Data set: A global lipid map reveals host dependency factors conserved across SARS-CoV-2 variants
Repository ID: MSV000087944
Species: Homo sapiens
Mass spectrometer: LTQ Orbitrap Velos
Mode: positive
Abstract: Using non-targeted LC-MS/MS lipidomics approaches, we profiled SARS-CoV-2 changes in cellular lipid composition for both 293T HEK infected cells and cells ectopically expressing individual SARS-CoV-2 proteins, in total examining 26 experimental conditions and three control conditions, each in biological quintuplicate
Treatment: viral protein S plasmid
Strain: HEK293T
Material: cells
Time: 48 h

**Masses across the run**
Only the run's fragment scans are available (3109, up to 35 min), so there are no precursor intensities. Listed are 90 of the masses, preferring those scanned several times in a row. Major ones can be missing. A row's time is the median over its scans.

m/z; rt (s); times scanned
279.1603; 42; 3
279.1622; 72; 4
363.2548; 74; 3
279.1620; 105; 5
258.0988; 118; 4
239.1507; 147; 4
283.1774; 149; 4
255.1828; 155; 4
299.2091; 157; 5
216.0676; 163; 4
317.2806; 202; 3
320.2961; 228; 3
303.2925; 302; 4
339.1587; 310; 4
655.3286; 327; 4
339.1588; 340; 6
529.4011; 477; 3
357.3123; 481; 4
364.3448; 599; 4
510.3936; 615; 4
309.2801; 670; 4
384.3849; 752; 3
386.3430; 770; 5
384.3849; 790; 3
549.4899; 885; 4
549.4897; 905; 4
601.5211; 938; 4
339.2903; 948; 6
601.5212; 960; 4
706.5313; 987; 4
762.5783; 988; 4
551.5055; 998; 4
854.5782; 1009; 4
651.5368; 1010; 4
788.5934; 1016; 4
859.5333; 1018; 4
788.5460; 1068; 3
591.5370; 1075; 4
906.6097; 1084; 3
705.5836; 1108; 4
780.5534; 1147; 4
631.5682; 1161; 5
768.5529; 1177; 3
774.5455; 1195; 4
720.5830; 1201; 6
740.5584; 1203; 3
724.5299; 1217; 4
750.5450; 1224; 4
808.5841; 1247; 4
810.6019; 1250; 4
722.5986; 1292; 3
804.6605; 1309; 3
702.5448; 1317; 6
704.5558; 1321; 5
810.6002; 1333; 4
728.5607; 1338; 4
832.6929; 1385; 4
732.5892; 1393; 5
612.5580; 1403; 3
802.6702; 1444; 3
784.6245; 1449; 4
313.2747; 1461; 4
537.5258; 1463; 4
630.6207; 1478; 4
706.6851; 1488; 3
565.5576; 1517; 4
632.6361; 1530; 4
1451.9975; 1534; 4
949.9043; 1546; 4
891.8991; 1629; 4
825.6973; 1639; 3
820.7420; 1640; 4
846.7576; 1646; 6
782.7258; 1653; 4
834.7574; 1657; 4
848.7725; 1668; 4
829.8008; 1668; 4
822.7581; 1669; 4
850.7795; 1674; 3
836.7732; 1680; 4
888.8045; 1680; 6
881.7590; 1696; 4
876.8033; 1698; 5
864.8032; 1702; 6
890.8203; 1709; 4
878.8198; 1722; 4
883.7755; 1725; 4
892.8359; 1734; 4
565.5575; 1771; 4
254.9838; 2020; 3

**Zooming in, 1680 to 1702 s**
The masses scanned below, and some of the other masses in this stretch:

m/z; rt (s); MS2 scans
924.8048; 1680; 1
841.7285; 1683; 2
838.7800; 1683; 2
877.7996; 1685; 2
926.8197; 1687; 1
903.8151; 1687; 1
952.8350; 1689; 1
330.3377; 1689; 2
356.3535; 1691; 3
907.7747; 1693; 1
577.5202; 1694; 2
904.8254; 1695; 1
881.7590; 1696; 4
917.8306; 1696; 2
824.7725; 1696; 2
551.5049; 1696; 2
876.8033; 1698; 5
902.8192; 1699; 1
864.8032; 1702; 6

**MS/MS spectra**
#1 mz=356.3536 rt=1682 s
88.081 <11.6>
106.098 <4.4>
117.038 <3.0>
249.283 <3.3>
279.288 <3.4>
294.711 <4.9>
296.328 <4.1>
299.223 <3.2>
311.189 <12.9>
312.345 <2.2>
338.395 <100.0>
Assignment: Ion formula C22H46NO2+; adduct and structure open. This scan alone may not settle the call. Much of the strong signal is not assigned to this ion.

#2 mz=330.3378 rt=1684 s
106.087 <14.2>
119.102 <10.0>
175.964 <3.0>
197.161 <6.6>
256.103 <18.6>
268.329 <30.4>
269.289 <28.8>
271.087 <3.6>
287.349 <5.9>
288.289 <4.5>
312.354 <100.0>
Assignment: Ion formula C20H44NO2+; adduct and structure open. Much of the strong signal is not assigned to this ion.

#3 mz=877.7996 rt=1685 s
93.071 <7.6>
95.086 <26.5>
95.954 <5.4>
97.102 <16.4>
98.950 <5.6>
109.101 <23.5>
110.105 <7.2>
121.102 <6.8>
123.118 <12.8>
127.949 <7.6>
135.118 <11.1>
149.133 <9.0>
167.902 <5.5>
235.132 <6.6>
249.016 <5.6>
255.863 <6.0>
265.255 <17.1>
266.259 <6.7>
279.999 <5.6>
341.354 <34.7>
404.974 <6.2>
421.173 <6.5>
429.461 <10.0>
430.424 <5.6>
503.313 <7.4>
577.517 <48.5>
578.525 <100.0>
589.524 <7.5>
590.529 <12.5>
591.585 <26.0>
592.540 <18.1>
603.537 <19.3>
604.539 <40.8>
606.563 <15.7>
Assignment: Ion formula probably C54H105N2O6+. This ion alone may not settle the call.
Peak formulas, by exact mass:
93.071 C7H9+
95.086 C7H11+
97.102 C7H13+
109.101 C8H13+
121.102 C9H13+
123.118 C9H15+
135.118 C10H15+
149.133 C11H17+
341.354 C21H45N2O+
577.517 C32H69N2O6+
590.529 C38H70O4+•
591.585 C38H75N2O2+
603.537 C39H71O4+

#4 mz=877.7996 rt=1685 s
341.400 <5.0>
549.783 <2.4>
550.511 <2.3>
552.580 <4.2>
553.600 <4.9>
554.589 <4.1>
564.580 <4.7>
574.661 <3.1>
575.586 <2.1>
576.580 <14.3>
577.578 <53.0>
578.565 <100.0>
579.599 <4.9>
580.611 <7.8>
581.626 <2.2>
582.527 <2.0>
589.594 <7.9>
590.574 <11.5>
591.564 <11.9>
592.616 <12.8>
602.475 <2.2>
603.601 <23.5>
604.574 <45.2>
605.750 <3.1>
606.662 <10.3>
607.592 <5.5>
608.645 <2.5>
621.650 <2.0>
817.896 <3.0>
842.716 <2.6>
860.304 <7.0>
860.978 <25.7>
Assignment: Ion formula probably C54H105N2O6+. This ion alone may not settle the call.

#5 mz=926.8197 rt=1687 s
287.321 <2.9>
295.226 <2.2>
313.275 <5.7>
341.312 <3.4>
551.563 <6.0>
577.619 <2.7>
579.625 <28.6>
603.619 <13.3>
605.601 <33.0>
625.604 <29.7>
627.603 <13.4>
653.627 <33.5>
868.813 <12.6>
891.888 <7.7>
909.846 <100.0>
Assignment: Ion formula probably C59H108NO6+.

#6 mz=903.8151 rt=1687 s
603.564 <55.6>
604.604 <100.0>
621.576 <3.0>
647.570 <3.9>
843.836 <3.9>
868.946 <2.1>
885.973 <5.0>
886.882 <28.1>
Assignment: Ion formula probably C56H107N2O6+. This ion alone may not settle the call.
Peak formulas, by exact mass:
604.604 C40H78NO2+

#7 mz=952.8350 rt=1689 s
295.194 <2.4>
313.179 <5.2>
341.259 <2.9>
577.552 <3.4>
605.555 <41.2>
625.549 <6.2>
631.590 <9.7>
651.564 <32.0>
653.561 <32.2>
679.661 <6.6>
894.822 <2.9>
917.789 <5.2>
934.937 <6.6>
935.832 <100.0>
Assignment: Ion formula C61H110NO6+; adduct and structure open. Class: Glycerolipids.
Peak formulas, by exact mass:
605.555 C39H73O4+
631.590 C38H79O6+
679.661 C44H87O4+
935.832 C61H109NO5+•

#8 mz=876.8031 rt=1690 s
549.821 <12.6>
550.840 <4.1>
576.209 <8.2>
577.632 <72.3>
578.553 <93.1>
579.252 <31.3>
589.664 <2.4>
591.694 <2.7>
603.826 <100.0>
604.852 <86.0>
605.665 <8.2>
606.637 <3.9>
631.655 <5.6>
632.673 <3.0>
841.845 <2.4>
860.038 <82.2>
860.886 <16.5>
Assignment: Ion formula probably C55H106NO6+. Much of the strong signal is not assigned to this ion.

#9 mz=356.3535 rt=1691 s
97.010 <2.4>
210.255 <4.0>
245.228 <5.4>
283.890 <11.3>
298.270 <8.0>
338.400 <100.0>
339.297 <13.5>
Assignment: Ion formula C22H46NO2+; adduct and structure open. Much of the strong signal is not assigned to this ion.

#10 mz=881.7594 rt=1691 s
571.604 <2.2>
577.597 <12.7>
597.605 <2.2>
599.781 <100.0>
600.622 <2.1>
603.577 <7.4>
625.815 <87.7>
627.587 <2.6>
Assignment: Ion formula C55H102NaO6+; adduct and structure open. This scan alone may not settle the call. Much of the strong signal is not assigned to this ion.

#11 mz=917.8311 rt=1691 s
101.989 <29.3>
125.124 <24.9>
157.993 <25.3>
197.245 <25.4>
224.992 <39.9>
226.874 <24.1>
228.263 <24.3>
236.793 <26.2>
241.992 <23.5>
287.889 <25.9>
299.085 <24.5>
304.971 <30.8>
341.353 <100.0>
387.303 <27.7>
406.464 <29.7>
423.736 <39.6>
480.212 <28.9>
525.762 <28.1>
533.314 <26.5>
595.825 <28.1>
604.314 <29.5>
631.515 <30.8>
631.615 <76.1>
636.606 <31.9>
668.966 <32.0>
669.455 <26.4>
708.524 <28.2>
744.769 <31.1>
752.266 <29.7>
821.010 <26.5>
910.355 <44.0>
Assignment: Ion formula probably C57H109N2O6+. This ion alone may not settle the call.

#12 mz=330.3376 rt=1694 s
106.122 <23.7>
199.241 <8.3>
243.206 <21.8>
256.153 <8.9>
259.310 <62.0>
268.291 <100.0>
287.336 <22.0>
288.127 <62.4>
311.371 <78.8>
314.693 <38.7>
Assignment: Ion formula probably C20H44NO2+. Much of the strong signal is not assigned to this ion.

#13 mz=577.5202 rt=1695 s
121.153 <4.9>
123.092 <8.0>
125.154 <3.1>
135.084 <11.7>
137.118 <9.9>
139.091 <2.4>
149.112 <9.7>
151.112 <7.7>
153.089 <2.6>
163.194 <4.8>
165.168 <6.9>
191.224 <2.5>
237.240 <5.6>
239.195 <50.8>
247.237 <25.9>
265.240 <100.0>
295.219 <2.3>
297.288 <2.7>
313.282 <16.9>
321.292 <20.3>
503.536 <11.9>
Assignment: Ion formula probably C37H69O4+. This scan alone may not settle the call. Much of the strong signal is not assigned to this ion.

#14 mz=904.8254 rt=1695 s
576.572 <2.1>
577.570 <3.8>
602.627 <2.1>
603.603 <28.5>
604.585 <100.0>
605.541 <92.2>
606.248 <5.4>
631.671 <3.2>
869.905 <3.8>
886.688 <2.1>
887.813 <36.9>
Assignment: Ion formula C57H108NO6+; adduct and structure open. The selected precursor is its M+2 isotope peak.

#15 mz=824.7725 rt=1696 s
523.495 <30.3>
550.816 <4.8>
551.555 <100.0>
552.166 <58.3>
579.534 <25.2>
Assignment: Ion formula probably C51H102NO6+.

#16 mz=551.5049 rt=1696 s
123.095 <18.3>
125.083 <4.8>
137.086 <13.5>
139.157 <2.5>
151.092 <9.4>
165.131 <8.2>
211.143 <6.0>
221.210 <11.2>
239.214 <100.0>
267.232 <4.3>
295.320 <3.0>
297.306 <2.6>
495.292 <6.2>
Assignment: Ion formula C35H67O4+; adduct and structure open. This scan alone may not settle the call. Much of the strong signal is not assigned to this ion.

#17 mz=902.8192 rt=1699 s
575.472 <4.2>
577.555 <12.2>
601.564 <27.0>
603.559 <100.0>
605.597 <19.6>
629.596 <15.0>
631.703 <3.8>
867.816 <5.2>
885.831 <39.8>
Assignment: Ion formula C57H108NO6+; adduct and structure open. Class: Glycerolipids.
Peak formulas, by exact mass:
603.559 C36H75O6+

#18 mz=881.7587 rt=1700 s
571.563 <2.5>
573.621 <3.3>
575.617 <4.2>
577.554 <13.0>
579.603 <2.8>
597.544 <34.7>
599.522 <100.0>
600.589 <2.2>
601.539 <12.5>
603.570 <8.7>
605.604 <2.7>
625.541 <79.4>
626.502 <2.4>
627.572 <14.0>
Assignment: Ion formula C55H102NaO6+; adduct and structure open. This scan alone may not settle the call.

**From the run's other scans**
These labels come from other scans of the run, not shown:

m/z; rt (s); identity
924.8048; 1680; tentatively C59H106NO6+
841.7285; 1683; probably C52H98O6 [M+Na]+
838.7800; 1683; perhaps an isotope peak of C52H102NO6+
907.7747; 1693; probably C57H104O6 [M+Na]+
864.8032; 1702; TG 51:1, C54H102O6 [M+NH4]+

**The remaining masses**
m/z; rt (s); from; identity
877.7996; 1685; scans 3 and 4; tentatively C54H105N2O6+
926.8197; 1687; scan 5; tentatively C59H108NO6+
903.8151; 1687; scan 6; tentatively C56H107N2O6+
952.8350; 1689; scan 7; C61H110NO6+
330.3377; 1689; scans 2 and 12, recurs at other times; probably C20H44NO2+ (the spectrum may be mixed) (perhaps background, or a peak's tail)
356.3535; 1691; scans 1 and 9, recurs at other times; probably C22H46NO2+ (the spectrum may be mixed) (perhaps background, or a peak's tail)
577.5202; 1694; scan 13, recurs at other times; tentatively C37H69O4+ (the spectrum may be mixed) (perhaps background, or a peak's tail)
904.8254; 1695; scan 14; perhaps an isotope peak of C57H108NO6+
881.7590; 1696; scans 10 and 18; probably C55H102NaO6+ (the spectrum may be mixed)
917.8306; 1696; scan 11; tentatively C57H109N2O6+
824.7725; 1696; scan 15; tentatively C51H102NO6+
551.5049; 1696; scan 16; probably C35H67O4+ (the spectrum may be mixed)
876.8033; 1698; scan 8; tentatively C55H106NO6+ (the spectrum may be mixed)
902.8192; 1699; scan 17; C57H108NO6+